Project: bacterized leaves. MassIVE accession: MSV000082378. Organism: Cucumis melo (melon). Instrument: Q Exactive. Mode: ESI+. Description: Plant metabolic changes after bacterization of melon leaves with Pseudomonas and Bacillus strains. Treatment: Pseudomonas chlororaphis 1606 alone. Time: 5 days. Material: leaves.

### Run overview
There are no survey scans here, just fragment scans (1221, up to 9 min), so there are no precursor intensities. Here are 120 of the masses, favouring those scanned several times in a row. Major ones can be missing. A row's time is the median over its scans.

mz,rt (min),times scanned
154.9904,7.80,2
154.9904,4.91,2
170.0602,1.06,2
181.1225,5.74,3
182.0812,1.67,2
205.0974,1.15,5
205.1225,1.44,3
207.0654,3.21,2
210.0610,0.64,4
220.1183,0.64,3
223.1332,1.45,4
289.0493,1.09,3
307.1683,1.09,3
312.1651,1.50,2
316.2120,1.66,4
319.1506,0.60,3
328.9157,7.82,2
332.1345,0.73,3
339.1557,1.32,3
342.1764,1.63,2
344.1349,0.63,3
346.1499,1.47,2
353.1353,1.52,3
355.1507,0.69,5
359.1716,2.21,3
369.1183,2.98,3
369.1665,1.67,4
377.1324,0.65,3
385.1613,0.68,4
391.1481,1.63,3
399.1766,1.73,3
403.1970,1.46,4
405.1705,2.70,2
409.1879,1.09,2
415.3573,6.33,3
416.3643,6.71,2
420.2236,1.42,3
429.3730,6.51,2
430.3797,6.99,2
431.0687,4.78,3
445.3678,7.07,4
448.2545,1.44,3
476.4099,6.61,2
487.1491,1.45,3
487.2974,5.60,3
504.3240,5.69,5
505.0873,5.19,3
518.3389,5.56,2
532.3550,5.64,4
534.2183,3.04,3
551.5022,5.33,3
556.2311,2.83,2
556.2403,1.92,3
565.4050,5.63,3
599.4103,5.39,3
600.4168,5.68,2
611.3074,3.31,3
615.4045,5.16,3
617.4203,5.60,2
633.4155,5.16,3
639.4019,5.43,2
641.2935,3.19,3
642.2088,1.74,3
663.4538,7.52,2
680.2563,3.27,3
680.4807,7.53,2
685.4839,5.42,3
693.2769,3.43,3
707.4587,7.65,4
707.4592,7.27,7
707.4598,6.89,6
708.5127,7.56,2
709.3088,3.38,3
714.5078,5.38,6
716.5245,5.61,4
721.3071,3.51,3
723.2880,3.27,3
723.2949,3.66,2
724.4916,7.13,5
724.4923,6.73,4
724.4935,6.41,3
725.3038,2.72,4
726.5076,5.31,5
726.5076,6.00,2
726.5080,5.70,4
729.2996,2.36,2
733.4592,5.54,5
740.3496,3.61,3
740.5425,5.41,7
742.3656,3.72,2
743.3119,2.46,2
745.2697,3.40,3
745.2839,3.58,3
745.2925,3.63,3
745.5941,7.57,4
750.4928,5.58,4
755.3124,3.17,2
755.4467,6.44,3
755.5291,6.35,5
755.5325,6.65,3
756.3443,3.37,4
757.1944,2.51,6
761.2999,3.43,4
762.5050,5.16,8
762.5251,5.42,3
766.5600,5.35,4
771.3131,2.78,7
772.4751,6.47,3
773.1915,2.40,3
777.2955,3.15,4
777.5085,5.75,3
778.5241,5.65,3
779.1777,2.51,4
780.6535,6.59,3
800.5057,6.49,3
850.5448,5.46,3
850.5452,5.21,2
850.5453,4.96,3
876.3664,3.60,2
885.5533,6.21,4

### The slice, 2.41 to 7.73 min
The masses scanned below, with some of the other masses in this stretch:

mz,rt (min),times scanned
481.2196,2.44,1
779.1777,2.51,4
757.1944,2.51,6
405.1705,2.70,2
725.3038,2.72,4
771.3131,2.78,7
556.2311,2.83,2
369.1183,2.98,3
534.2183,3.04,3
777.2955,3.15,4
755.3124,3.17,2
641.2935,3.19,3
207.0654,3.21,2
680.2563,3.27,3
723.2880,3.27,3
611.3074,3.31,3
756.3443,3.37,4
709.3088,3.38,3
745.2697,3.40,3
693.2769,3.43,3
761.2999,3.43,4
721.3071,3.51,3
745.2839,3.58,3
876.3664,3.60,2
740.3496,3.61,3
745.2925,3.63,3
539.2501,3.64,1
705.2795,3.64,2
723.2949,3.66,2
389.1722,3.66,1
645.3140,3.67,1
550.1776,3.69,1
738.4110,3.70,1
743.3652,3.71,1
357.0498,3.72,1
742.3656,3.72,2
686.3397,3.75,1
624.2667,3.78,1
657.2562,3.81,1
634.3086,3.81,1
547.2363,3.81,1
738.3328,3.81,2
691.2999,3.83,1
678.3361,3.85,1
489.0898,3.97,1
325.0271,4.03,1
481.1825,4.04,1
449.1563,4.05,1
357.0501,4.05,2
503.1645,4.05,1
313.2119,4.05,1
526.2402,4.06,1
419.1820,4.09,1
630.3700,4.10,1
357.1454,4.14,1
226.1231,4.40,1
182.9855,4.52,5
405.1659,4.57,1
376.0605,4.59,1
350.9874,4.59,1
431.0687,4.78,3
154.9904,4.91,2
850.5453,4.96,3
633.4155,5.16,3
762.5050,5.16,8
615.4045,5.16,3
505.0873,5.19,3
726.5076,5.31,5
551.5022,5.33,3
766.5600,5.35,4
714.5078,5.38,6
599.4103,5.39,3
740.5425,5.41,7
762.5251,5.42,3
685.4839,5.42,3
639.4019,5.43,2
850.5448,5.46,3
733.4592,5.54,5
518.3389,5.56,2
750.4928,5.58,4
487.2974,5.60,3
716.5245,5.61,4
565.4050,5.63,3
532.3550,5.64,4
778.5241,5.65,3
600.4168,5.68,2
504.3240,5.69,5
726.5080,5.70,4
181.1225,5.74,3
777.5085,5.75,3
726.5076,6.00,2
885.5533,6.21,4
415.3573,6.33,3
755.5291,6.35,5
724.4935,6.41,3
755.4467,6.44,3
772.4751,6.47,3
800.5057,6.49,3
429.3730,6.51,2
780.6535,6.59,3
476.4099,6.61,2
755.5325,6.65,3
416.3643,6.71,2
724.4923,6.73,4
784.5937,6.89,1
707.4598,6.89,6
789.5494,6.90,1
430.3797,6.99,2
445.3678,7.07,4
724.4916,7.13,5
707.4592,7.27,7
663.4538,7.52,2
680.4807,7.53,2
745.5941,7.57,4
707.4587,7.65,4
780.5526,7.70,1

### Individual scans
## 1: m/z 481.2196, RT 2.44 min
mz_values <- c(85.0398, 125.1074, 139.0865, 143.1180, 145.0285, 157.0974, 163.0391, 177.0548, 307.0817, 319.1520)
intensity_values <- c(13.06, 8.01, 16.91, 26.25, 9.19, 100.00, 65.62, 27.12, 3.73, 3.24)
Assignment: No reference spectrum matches. Tentative formulas, best first: C24H29N6O5+ 0.26; C23H33N2O9+ 0.10. Fragments with one fitting formula: 157.0974 C7H13N2O2+, 143.1180 C7H15N2O+, 139.0865 C7H11N2O+, 125.1074 C7H13N2+, 85.0398 C3H5N2O+.

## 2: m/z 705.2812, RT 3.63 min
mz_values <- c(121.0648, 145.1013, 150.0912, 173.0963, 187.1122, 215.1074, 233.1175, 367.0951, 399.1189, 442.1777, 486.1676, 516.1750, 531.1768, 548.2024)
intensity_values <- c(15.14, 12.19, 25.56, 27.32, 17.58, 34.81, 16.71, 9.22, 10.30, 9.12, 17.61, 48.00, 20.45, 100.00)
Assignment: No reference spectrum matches. No formula scored well. Fragments with one fitting formula: 150.0912 C9H12NO+, 145.1013 C11H13+, 121.0648 C8H9O+.

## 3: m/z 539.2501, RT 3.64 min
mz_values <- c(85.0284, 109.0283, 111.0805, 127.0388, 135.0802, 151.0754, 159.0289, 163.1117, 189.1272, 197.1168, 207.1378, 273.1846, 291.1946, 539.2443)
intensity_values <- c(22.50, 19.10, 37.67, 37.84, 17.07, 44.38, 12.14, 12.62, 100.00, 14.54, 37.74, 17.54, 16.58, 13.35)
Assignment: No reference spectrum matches. Tentative formulas, best first: C27H39O11+ 0.77. The first would be C27H38O11 as [M+H]+. Assuming C27H39O11+: peaks explained: 291.1946 C18H27O3+, 273.1846 C18H25O2+, 207.1378 C13H19O2+, 197.1168 C11H17O3+, 189.1272 C13H17O+, 163.1117 C11H15O+, 159.0289 C6H7O5+, 151.0754 C9H11O2+, 135.0802 C9H11O+, 127.0388 C6H7O3+, 111.0805 C7H11O+, 109.0283 C6H5O2+, 85.0284 C4H5O2+.

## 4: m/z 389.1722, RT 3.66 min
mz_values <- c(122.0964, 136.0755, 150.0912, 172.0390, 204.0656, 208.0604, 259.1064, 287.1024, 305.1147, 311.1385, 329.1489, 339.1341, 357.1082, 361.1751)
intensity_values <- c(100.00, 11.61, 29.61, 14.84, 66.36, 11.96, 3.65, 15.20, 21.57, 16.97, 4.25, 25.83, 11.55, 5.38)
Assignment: Tentative composition C20H25N2O6+.
Peaks: 122.0964: C8H12N+; 136.0755: C8H10NO+; 150.0912: C9H12NO+; 172.0390: C10H6NO2+; 204.0656: C11H10NO3+ (C9H15NO3 lost); 208.0604: C10H10NO4+ (C10H15NO2 lost); 287.1024: C15H15N2O4+ (C5H10O2 lost); 311.1385: C18H19N2O3+ (C2H6O3 lost); 329.1489: C18H21N2O4+ (C2H4O2 lost); 339.1341: C19H19N2O4+; 361.1751: C19H25N2O5+ (CO lost)

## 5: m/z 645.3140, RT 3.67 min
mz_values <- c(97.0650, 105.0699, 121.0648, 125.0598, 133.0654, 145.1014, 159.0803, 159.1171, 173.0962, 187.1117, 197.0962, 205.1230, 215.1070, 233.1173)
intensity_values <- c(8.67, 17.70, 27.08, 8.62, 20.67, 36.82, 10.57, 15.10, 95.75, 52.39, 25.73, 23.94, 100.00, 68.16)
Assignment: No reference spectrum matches. Tentative formulas, best first: C31H49O14+ 0.27. Fragments with one fitting formula: 159.1171 C12H15+, 145.1014 C11H13+, 125.0598 C7H9O2+, 121.0648 C8H9O+, 105.0699 C8H9+, 97.0650 C6H9O+.

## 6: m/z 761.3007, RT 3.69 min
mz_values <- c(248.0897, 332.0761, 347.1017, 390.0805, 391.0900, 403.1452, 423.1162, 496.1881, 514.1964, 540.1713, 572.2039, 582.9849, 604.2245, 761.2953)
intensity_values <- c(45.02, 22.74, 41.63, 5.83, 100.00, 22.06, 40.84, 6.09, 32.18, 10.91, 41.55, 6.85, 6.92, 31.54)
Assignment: Tentative composition C36H50NaO16+. A better scan would help confirm this.

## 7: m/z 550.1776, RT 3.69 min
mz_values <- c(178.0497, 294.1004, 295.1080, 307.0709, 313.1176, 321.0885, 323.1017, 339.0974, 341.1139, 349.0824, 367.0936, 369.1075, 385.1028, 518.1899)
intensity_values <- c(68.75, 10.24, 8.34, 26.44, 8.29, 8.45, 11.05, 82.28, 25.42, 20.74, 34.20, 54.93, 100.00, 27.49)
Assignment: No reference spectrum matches. No formula scored well.

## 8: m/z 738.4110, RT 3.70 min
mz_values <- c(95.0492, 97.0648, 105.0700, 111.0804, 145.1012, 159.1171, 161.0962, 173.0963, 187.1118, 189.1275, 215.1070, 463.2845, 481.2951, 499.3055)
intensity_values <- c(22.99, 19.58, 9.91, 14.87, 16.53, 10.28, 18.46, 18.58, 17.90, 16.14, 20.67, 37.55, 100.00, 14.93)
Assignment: [M+NH4]+ of C38H56O13; probably Cucurbitacin B 2-O-beta-D-glucoside, CC(=O)OC(C)(C)C=CC(=O)C(C)(O)C1C(O)CC2(C)C3CC=C4C(CC(OC5OC(CO)C(O)C(O)C5O)C(=O)C4(C)C)C3(C)C(=O)CC12C or a near isomer. Likely class: Steroids and steroid derivatives.
Peaks: 95.0492: C6H7O+; 97.0648: C6H9O+; 105.0700: C8H9+; 111.0804: C7H11O+; 145.1012: C11H13+; 159.1171: C12H15+; 161.0962: C11H13O+; 173.0963: C12H13O+; 187.1118: C13H15O+; 189.1275: C13H17O+; 215.1070: C14H15O2+; 481.2951: C30H41O5+; 499.3055: C30H43O6+

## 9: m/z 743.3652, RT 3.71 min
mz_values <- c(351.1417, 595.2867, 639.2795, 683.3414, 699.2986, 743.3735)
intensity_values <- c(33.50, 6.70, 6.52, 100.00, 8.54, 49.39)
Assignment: Comes out with scan 8, and the two masses fit one molecule, C38H56O13, as [M+NH4]+ there and [M+Na]+ here. The ion is then C38H56NaO13+.
Peaks: 351.1417: C16H24NaO7+; 595.2867: C32H44NaO9+ (C6H12O4 lost); 683.3414: C36H52NaO11+ (C2H4O2 lost); 699.2986: C35H48NaO13+ (C3H8 lost)
Ranked candidates for C38H56O13 [M+Na]+: Cucurbitacin B 2-O-beta-D-glucoside, CC(=O)OC(C)(C)C=CC(=O)C(C)(O)C1C(O)CC2(C)C3CC=C4C(CC(OC5OC(CO)C(O)C(O)C5O)C(=O)C4(C)C)C3(C)C(=O)CC12C (0.15); other (0.85)

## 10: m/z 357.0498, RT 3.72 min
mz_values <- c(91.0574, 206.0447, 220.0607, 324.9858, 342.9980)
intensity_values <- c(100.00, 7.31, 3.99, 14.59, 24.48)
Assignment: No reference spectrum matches. Tentative formulas, best first: C12H13N4O7S+ 0.24.

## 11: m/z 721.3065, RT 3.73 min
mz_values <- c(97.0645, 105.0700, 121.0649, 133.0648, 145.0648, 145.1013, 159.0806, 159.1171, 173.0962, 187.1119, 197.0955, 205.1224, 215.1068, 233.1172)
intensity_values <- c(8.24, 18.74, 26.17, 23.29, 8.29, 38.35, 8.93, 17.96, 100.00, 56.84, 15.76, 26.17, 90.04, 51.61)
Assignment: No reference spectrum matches. Tentative formulas, best first: C36H49O15+ 0.78. The first would be C36H48O15 as [M+H]+. Assuming C36H49O15+: fragments: 233.1172 C14H17O3+, 215.1068 C14H15O2+, 205.1224 C13H17O2+, 197.0955 C14H13O+, 187.1119 C13H15O+, 173.0962 C12H13O+, 159.1171 C12H15+, 159.0806 C11H11O+, 145.1013 C11H13+, 145.0648 C10H9O+, 133.0648 C9H9O+, 121.0649 C8H9O+, 105.0700 C8H9+, 97.0645 C6H9O+.

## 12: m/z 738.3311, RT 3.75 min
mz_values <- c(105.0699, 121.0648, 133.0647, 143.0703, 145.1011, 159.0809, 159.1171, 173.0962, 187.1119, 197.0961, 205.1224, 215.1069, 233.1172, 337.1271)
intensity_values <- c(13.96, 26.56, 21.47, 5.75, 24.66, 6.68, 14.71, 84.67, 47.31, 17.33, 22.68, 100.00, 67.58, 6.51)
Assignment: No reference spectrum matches. Tentative formulas, best first: C29H57NO18P+ 0.23. Fragments with one fitting formula: 159.1171 C12H15+, 145.1011 C11H13+, 143.0703 C7H11O3+, 121.0648 C8H9O+, 105.0699 C8H9+.

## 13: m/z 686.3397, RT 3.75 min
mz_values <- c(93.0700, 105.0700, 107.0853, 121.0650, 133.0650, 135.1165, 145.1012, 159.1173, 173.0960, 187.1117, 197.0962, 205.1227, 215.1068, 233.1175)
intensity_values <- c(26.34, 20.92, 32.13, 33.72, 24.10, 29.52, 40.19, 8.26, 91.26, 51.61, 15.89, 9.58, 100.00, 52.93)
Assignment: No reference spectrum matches. Tentative formulas, best first: C33H52NO14+ 0.70. The first would be C33H48O14 as [M+NH4]+. Assuming C33H52NO14+: assigned product ions: 233.1175 C14H17O3+, 215.1068 C14H15O2+, 205.1227 C13H17O2+, 197.0962 C14H13O+, 187.1117 C13H15O+, 173.0960 C12H13O+, 159.1173 C12H15+, 145.1012 C11H13+, 135.1165 C10H15+, 133.0650 C9H9O+, 121.0650 C8H9O+, 107.0853 C8H11+, 105.0700 C8H9+, 93.0700 C7H9+.

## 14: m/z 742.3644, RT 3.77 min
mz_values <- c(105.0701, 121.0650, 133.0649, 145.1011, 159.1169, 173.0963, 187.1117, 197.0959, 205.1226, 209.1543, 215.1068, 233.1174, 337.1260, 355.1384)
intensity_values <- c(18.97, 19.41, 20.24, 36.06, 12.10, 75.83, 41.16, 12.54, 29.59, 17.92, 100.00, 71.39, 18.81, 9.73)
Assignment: Likely formula C36H52O15 ([M+NH4]+, ion C36H56NO15+).
Peaks: 105.0701: C8H9+; 121.0650: C8H9O+; 133.0649: C9H9O+; 145.1011: C11H13+; 159.1169: C12H15+; 173.0963: C12H13O+; 187.1117: C13H15O+; 197.0959: C14H13O+; 205.1226: C13H17O2+; 209.1543: C13H21O2+; 215.1068: C14H15O2+; 233.1174: C14H17O3+; 355.1384: C17H23O8+

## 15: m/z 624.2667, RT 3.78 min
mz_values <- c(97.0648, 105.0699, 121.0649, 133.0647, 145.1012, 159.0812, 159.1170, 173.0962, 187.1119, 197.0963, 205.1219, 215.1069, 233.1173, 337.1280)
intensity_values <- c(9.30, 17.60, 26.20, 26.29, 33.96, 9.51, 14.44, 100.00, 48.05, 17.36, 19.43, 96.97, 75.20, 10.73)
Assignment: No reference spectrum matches. Tentative formulas, best first: C30H42NO13+ 0.53. The first would be C30H38O13 as [M+NH4]+. Assuming C30H42NO13+: assigned product ions: 337.1280 C17H21O7+, 233.1173 C14H17O3+, 215.1069 C14H15O2+, 205.1219 C13H17O2+, 197.0963 C14H13O+, 187.1119 C13H15O+, 173.0962 C12H13O+, 159.1170 C12H15+, 159.0812 C11H11O+, 145.1012 C11H13+, 133.0647 C9H9O+, 121.0649 C8H9O+, 105.0699 C8H9+, 97.0648 C6H9O+.

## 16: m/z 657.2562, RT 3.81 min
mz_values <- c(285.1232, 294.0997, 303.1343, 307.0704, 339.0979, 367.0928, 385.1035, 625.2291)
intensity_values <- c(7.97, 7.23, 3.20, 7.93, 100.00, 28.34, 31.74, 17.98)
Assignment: Tentative composition C35H37N4O9+. Likely class: Tetrapyrroles and derivatives.
Peaks: 285.1232: C16H17N2O3+; 307.0704: C17H11N2O4+; 339.0979: C18H15N2O5+; 367.0928: C19H15N2O6+; 385.1035: C19H17N2O7+; 625.2291: C34H33N4O8+ (CH4O lost)

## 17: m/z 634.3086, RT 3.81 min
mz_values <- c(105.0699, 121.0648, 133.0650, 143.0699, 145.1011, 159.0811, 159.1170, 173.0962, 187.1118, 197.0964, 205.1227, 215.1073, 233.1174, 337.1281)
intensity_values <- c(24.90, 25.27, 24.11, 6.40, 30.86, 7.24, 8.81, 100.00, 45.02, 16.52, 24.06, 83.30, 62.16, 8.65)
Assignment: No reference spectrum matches. Tentative formulas, best first: C29H48NO14+ 0.53. The first would be C29H44O14 as [M+NH4]+. Assuming C29H48NO14+: fragments: 337.1281 C17H21O7+, 233.1174 C14H17O3+, 215.1073 C14H15O2+, 205.1227 C13H17O2+, 197.0964 C14H13O+, 187.1118 C13H15O+, 173.0962 C12H13O+, 159.1170 C12H15+, 159.0811 C11H11O+, 145.1011 C11H13+, 143.0699 C7H11O3+, 133.0650 C9H9O+, 121.0648 C8H9O+, 105.0699 C8H9+.

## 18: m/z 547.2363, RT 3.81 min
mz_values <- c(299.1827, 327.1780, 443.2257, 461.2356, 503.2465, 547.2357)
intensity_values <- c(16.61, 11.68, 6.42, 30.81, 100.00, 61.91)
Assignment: Tentative composition C23H40NaO13+.
Peaks: 299.1827: C14H28NaO5+; 327.1780: C15H28NaO6+; 443.2257: C20H36NaO9+ (C3H4O4 lost); 461.2356: C20H38NaO10+ (C3H2O3 lost); 503.2465: C22H40NaO11+ (CO2 lost); 547.2357: C23H40NaO13+ (precursor)

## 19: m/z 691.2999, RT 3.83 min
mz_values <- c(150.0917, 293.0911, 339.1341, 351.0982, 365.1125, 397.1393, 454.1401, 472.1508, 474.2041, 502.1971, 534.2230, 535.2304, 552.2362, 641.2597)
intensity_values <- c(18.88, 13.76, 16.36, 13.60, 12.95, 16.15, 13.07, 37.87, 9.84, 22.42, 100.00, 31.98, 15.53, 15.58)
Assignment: Tentative composition C36H43N4O10+.
Peaks: 150.0917: C9H12NO+; 293.0911: C17H13N2O3+; 339.1341: C19H19N2O4+; 351.0982: C19H15N2O5+; 365.1125: C20H17N2O5+; 397.1393: C21H21N2O6+; 454.1401: C26H20N3O5+; 472.1508: C26H22N3O6+; 502.1971: C28H28N3O6+ (C8H15NO4 lost); 534.2230: C29H32N3O7+ (C7H11NO3 lost); 535.2304: C26H35N2O10+ (C10H8N2 lost); 641.2597: C35H37N4O8+

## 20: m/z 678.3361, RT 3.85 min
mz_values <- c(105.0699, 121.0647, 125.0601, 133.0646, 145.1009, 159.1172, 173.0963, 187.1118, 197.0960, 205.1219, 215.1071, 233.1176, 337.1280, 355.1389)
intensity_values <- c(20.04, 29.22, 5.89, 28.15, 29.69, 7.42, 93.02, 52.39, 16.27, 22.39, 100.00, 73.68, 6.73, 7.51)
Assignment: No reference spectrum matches. Tentative formulas, best first: C31H52NO15+ 0.19. Fragments with one fitting formula: 159.1172 C12H15+, 145.1009 C11H13+, 125.0601 C7H9O2+, 121.0647 C8H9O+, 105.0699 C8H9+.

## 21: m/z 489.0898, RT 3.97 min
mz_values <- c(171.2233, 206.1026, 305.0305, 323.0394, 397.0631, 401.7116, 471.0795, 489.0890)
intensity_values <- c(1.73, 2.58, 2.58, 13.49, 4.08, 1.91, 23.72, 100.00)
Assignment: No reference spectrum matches. Tentative formulas, best first: C20H17N4O11+ 0.25. Neutral losses: H2O to 471.0795.

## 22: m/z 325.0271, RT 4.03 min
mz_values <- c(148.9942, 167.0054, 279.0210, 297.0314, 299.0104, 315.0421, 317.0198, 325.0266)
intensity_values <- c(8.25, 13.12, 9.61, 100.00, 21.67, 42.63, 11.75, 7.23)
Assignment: Likely calcium adduct ion: CaC9H17O8S+.

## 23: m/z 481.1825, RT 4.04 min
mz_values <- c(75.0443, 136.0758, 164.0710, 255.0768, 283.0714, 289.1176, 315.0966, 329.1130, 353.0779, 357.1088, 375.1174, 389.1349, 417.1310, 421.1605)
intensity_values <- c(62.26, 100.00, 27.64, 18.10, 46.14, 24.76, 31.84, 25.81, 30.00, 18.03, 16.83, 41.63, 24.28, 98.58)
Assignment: Tentative composition C22H29N2O10+.
Peaks: 75.0443: C3H7O2+; 136.0758: C8H10NO+; 164.0710: C9H10NO2+; 255.0768: C14H11N2O3+; 289.1176: C15H17N2O4+ (C7H12O6 lost); 315.0966: C16H15N2O5+ (C6H14O5 lost); 329.1130: C17H17N2O5+ (C5H12O5 lost); 375.1174: C18H19N2O7+ (C4H10O3 lost); 389.1349: C19H21N2O7+ (C3H8O3 lost); 417.1310: C20H21N2O8+; 421.1605: C20H25N2O8+ (C2H4O2 lost)

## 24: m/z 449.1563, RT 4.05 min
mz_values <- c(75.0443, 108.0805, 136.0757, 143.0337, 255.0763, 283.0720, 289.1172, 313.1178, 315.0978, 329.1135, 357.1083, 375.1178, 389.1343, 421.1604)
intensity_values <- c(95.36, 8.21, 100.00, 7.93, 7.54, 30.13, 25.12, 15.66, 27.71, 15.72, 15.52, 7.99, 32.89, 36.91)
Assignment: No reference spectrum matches. No formula scored well. Neutral losses: CO to 421.1604, C2H4O2 to 389.1343. Fragments with one fitting formula: 136.0757 C8H10NO+, 108.0805 C7H10N+, 75.0443 C3H7O2+. Commonly read as 136.0757 (tyrosine immonium), though other structures fit.

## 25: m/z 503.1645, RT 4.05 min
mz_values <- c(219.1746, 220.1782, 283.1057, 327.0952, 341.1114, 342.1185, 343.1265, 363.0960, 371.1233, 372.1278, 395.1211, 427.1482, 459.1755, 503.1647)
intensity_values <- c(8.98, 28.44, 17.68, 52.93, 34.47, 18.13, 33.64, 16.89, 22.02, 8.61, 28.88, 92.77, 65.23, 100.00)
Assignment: Tentative composition C22H28N2NaO10+.
Peaks: 219.1746: C15H23O+; 283.1057: C14H16N2NaO3+; 327.0952: C15H16N2NaO5+ (C7H12O5 lost); 341.1114: C16H18N2NaO5+ (C6H10O5 lost); 342.1185: C15H20NO8+ (C7H8NNaO2 lost); 343.1265: C16H20N2NaO5+ (C6H8O5 lost); 363.0960: C17H17NO8+•; 371.1233: C19H19N2O6+; 395.1211: C19H20N2NaO6+ (C3H8O4 lost); 427.1482: C20H24N2NaO7+ (C2H4O3 lost); 459.1755: C21H28N2NaO8+ (CO2 lost); 503.1647: C22H28N2NaO10+ (precursor)

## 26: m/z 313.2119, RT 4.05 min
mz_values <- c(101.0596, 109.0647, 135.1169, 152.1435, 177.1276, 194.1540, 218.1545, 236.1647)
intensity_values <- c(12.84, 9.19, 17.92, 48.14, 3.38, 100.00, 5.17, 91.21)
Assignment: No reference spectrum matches. Tentative formulas, best first: C16H29N2O4+ 0.79. The first would be C16H28N2O4 as [M+H]+. Assuming C16H29N2O4+: assigned product ions: 236.1647 C14H22NO2+, 218.1545 C14H20NO+, 194.1540 C12H20NO+, 152.1435 C10H18N+, 135.1169 C10H15+, 109.0647 C7H9O+, 101.0596 C5H9O2+.

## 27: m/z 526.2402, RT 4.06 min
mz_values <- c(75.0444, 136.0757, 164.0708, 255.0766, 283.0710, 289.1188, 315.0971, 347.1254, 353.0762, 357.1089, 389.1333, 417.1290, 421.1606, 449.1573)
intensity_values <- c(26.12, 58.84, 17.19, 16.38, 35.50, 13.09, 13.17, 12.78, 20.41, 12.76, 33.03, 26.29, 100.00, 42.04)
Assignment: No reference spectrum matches. No formula scored well. Fragments with one fitting formula: 136.0757 C8H10NO+, 75.0444 C3H7O2+. Commonly read as 136.0757 (tyrosine immonium), though other structures fit.

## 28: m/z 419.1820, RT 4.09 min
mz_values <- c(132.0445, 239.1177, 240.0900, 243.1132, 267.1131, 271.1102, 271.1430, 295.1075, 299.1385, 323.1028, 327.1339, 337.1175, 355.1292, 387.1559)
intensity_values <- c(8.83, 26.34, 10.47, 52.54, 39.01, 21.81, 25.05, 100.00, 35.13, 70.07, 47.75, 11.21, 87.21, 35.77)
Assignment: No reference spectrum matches. No formula scored well. Neutral losses: CH4O to 387.1559, C6H12O6 to 239.1177.

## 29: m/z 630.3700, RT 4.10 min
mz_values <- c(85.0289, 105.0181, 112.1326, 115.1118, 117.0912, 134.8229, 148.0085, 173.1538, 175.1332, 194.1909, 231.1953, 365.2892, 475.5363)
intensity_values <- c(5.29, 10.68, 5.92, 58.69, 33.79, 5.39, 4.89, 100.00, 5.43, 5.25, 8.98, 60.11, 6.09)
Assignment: Tentative composition C28H56NO14+.
Peaks: 85.0289: C4H5O2+; 105.0181: C3H5O4+; 115.1118: C7H15O+; 117.0912: C6H13O2+; 173.1538: C10H21O2+; 175.1332: C9H19O3+; 194.1909: C13H24N+; 231.1953: C13H27O3+; 365.2892: C19H41O6+

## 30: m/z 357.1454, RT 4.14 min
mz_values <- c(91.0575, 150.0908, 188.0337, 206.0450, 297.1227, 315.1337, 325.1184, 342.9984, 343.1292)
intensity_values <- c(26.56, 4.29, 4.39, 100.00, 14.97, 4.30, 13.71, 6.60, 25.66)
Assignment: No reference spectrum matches. Tentative formulas, best first: C19H21N2O5+ 0.57. The first would be C19H20N2O5 as [M+H]+. Assuming C19H21N2O5+: fragment formulas: 343.1292 C18H19N2O5+, 325.1184 C18H17N2O4+, 315.1337 C17H19N2O4+, 297.1227 C17H17N2O3+, 206.0450 C10H8NO4+, 188.0337 C10H6NO3+, 150.0908 C9H12NO+. Neutral losses: CH4O to 325.1184.

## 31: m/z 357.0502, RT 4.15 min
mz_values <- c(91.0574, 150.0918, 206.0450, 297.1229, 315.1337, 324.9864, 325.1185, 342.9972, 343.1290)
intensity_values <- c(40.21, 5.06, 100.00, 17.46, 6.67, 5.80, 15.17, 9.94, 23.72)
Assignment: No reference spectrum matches. Tentative formulas, best first: C12H13N4O7S+ 0.40. Fragments with one fitting formula: 150.0918 C9H12NO+.

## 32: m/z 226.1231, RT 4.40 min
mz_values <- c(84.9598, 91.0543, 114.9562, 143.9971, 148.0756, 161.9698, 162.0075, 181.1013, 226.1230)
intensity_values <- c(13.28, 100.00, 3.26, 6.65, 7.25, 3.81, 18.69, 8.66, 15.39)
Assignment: Tentative composition C15H16NO+.
Peaks: 91.0543: C7H7+ (C8H9NO lost); 148.0756: C9H10NO+ (C6H6 lost); 181.1013: C14H13+ (CH3NO lost); 226.1230: C15H16NO+ (precursor)

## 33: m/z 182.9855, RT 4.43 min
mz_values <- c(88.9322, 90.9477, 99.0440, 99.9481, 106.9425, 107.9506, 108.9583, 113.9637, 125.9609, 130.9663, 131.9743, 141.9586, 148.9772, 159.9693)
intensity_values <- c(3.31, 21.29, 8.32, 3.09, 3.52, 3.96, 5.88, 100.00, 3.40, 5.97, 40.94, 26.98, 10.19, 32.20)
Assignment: Reads as inorganic or metal-containing ion.

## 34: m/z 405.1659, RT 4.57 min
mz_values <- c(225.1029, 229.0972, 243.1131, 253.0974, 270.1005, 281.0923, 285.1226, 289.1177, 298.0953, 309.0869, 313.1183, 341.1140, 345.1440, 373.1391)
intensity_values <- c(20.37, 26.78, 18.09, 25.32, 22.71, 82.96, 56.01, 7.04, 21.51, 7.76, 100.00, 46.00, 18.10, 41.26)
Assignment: Likely formula C20H24N2O7 ([M+H]+, ion C20H25N2O7+).
Peaks: 225.1029: C14H13N2O+ (C6H12O6 lost); 229.0972: C13H13N2O2+ (C7H12O5 lost); 243.1131: C14H15N2O2+ (C6H10O5 lost); 253.0974: C15H13N2O2+ (C5H12O5 lost); 270.1005: C15H14N2O3+•; 285.1226: C16H17N2O3+ (C4H8O4 lost); 289.1177: C15H17N2O4+ (C5H8O3 lost); 298.0953: C16H14N2O4+•; 309.0869: C17H13N2O4+; 313.1183: C17H17N2O4+ (C3H8O3 lost); 341.1140: C18H17N2O5+; 345.1440: C18H21N2O5+ (C2H4O2 lost); 373.1391: C19H21N2O6+ (CH4O lost)

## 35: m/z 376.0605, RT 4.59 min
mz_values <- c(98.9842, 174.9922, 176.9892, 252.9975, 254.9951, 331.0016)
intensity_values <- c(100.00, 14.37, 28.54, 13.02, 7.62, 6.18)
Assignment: Tentative composition C10H26Cl3NO5P+. This ion alone may not settle the call.
Peaks: 254.9951: C5H14Cl2O5P+ (C5H12ClN lost)

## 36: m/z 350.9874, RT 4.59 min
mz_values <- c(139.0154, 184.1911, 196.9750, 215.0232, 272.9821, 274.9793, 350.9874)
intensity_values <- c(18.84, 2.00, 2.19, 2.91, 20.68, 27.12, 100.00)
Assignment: Tentative composition C9H18Cl3NaO4P+. The selected precursor is its M+2 isotope peak.

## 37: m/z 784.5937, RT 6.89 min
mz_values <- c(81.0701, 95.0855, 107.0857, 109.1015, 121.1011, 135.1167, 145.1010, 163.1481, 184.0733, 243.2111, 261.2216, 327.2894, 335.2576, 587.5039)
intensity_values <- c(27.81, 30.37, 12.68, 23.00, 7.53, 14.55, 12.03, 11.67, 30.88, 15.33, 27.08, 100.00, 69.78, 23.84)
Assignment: Lipid: MGDG 17:0_18:3 (C44H78O10, [M+NH4]+).
Peaks: 81.0701: C6H9+; 95.0855: C7H11+; 107.0857: C8H11+; 109.1015: C8H13+; 121.1011: C9H13+; 135.1167: C10H15+; 145.1010: C11H13+; 163.1481: C12H19+; 243.2111: C18H27+; 261.2216: C18H29O+; 327.2894: C20H39O3+; 335.2576: C21H35O3+; 587.5039: C38H67O4+ (C6H15NO6 lost)

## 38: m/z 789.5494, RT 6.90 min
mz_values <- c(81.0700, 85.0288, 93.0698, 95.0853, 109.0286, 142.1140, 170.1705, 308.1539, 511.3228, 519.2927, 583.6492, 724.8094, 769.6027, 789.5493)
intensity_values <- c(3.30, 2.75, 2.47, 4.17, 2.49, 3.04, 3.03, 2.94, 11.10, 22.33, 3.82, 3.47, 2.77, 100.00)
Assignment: Elutes with scan 37, and the two masses fit one molecule, C44H78O10, as [M+NH4]+ there and [M+Na]+ here. Going by this scan only: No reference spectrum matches. No formula scored well. Fragments with one fitting formula: 109.0286 C6H5O2+, 95.0853 C7H11+, 93.0698 C7H9+, 85.0288 C4H5O2+, 81.0700 C6H9+.

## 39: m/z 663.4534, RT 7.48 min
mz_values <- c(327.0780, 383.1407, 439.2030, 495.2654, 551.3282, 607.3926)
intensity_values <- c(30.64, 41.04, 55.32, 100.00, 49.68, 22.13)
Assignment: Likely Tris(2,4-di-tert-butylphenyl)phosphate, CC(C)(C)c1ccc(OP(=O)(Oc2ccc(C(C)(C)C)cc2C(C)(C)C)Oc2ccc(C(C)(C)C)cc2C(C)(C)C)c(C(C)(C)C)c1 (C42H63O4P, [M+H]+). Likely class: Organic phosphoric acids and derivatives.
Peaks: 327.0780: C18H16O4P+; 383.1407: C22H24O4P+; 439.2030: C26H32O4P+; 495.2654: C30H40O4P+ (C12H24 lost); 551.3282: C34H48O4P+ (C8H16 lost); 607.3926: C38H56O4P+ (C4H8 lost)
Ranked candidates for C42H63O4P [M+H]+: Tris(2,4-di-tert-butylphenyl)phosphate, CC(C)(C)c1ccc(OP(=O)(Oc2ccc(C(C)(C)C)cc2C(C)(C)C)Oc2ccc(C(C)(C)C)cc2C(C)(C)C)c(C(C)(C)C)c1 (0.77); tris(3,5-ditert-butylphenyl) phosphate, CC(C)(C)c1cc(OP(=O)(Oc2cc(C(C)(C)C)cc(C(C)(C)C)c2)Oc2cc(C(C)(C)C)cc(C(C)(C)C)c2)cc(C(C)(C)C)c1 (0.04); other (0.19)

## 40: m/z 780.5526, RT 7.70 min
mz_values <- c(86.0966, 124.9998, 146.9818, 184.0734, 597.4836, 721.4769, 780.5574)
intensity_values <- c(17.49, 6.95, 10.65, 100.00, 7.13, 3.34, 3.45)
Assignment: Probably PC 36:5, C44H78NO8P, as [M+H]+.
Peaks: 86.0966: C5H12N+; 124.9998: C2H6O4P+; 184.0734: C5H15NO4P+; 597.4836: C32H70O7P+ (C12H9NO lost); 780.5574: C44H79NO8P+ (precursor)

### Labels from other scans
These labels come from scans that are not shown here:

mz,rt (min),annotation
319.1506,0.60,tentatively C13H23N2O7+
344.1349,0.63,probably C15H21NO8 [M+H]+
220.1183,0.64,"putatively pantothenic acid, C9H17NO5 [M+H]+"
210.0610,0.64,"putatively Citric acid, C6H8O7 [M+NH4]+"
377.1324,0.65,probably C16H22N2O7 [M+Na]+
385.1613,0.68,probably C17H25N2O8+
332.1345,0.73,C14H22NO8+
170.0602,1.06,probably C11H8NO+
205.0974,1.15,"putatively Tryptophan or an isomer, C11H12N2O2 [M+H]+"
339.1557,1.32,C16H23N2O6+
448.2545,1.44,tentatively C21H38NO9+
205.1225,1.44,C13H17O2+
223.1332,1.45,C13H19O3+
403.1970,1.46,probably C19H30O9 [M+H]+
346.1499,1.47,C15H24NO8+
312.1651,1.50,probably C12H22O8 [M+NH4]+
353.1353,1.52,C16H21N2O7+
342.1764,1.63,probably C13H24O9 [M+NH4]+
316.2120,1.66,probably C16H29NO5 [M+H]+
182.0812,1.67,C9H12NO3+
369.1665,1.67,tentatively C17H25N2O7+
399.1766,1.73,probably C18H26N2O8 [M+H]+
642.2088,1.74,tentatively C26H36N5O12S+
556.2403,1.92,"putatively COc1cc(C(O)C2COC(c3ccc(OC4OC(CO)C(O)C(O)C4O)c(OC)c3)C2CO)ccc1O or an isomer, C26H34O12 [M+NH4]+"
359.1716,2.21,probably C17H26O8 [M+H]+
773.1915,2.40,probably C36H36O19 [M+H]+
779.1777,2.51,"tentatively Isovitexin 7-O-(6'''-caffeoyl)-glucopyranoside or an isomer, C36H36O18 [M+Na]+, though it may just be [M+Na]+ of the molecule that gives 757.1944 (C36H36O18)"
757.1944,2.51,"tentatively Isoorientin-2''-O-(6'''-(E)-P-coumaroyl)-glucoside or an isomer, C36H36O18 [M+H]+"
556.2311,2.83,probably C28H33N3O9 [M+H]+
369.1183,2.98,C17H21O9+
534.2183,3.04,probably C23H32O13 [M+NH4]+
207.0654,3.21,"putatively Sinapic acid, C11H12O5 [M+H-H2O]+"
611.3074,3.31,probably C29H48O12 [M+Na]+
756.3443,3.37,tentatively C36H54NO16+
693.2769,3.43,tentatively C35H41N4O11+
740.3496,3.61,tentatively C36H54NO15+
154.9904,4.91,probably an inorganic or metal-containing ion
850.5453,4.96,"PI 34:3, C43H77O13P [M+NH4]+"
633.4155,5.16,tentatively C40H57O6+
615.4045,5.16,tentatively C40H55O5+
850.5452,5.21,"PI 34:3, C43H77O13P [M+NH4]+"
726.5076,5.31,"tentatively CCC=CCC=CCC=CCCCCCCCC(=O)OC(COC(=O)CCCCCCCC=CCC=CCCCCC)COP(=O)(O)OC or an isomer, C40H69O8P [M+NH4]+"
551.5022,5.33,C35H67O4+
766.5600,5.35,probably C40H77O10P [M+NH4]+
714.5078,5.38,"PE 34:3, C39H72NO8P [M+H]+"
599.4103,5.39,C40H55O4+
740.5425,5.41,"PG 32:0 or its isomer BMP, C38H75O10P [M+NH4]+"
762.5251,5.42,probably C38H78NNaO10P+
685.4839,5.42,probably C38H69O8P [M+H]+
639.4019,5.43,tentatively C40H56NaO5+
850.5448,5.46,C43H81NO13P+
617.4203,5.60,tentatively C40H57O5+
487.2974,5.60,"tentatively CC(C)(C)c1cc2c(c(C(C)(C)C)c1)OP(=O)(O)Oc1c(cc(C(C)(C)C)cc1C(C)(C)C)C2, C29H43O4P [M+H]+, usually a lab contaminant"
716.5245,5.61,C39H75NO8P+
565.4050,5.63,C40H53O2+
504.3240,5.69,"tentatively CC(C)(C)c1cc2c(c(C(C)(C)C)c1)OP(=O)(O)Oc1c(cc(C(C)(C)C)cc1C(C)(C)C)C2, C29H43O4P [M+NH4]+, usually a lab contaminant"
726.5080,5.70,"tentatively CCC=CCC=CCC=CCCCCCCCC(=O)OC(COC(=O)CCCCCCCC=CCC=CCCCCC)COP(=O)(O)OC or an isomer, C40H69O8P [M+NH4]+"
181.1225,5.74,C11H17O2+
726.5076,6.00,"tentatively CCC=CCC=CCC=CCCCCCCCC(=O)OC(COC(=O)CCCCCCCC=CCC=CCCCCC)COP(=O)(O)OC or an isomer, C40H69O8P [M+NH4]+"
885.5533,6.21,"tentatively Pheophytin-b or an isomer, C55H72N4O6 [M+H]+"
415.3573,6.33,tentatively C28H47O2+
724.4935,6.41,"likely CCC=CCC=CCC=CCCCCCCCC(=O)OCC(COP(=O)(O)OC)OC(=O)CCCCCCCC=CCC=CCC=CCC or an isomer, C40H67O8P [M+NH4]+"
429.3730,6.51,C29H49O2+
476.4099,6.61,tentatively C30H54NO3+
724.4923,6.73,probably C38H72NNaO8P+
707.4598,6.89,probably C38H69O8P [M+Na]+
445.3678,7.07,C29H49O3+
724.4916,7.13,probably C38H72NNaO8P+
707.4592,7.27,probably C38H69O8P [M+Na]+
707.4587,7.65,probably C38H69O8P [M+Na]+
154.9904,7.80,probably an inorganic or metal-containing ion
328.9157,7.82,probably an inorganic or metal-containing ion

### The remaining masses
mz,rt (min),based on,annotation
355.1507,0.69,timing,probably [M+H]+ of the molecule that gives 377.1324 (C16H22N2O7)
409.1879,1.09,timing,probably [2M+H]+ of the molecule that gives 205.0974 (putatively Tryptophan or an isomer)
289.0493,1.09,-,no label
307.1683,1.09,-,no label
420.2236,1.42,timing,probably [M+NH4]+ of the molecule that gives 403.1970 (C19H30O9)
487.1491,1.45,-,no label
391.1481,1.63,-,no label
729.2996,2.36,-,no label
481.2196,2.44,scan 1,no label
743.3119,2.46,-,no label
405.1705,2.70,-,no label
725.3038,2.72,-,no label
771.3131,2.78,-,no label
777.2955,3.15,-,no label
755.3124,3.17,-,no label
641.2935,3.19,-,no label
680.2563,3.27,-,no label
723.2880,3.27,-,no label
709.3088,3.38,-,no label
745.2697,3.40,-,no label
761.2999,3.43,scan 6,tentatively C36H50NaO16+
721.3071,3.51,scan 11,no label
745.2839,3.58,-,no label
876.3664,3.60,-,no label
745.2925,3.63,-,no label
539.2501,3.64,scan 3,no label
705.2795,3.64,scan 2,no label
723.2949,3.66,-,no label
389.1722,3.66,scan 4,tentatively C20H25N2O6+
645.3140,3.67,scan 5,no label
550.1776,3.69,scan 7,no label
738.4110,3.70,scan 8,"likely Cucurbitacin B 2-O-beta-D-glucoside or an isomer, C38H56O13 [M+NH4]+"
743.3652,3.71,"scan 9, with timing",probably [M+Na]+ of the molecule that gives 738.4110 (likely Cucurbitacin B 2-O-beta-D-glucoside or an isomer)
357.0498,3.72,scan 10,no label
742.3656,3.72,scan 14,probably C36H52O15 [M+NH4]+
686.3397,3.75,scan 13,no label
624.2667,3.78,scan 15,no label
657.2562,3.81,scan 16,tentatively C35H37N4O9+
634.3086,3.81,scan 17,no label
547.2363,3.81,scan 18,tentatively C23H40NaO13+
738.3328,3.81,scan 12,no label
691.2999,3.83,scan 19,tentatively C36H43N4O10+
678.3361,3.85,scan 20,no label
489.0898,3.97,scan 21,no label
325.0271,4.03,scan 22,probably a calcium adduct ion
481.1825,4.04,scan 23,tentatively C22H29N2O10+
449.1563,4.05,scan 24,no label
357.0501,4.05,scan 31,no label
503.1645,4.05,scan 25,tentatively C22H28N2NaO10+
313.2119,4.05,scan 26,no label
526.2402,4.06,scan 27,no label
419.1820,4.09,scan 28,no label
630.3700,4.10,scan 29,tentatively C28H56NO14+
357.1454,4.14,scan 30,no label
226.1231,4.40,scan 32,tentatively C15H16NO+
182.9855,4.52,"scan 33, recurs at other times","probably an inorganic or metal-containing ion (perhaps background, or a peak's tail)"
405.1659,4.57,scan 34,probably C20H24N2O7 [M+H]+
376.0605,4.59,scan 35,tentatively C10H26Cl3NO5P+
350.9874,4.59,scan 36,perhaps an isotope peak of C9H18Cl3NaO4P+
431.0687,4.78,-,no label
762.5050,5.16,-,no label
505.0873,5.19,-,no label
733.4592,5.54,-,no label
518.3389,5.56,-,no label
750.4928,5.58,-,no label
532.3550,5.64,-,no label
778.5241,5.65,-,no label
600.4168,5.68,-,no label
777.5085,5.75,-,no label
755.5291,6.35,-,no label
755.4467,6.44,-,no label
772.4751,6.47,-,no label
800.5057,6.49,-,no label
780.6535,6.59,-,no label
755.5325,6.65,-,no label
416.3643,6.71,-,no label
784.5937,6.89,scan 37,"MGDG 17:0_18:3, C44H78O10 [M+NH4]+"
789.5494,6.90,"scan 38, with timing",probably [M+Na]+ of the molecule that gives 784.5937 (MGDG 17:0_18:3)
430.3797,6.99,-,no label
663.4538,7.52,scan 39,"likely Tris(2,4-di-tert-butylphenyl)phosphate, C42H63O4P [M+H]+, usually a lab contaminant"
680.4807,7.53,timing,"probably [M+NH4]+ of the molecule that gives 663.4538 (likely Tris(2,4-di-tert-butylphenyl)phosphate), usually a lab contaminant"
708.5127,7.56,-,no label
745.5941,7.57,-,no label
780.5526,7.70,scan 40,"likely PC 36:5, C44H78NO8P [M+H]+"

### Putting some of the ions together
- At 0.65 min, 2 masses probably come from one molecule, C16H22N2O7: 377.1324 [M+Na]+ and 355.1507 [M+H]+.
- At 1.15 min, 2 masses probably come from one molecule, putatively Tryptophan or an isomer (C11H12N2O2): 205.0974 [M+H]+ and 409.1879 [2M+H]+.
- At 1.46 min, 2 masses probably come from one molecule, C19H30O9: 403.1970 [M+H]+ and 420.2236 [M+NH4]+.
- At 3.70 min, 2 masses probably come from one molecule, likely Cucurbitacin B 2-O-beta-D-glucoside or an isomer (C38H56O13): 738.4110 [M+NH4]+ and 743.3652 [M+Na]+.
- At 6.89 min, 2 masses probably come from one molecule, MGDG 17:0_18:3 (C44H78O10): 784.5937 [M+NH4]+ and 789.5494 [M+Na]+.
- At 7.52 min, 2 masses probably come from one molecule, likely Tris(2,4-di-tert-butylphenyl)phosphate (C42H63O4P), usually a lab contaminant: 663.4538 [M+H]+ and 680.4807 [M+NH4]+.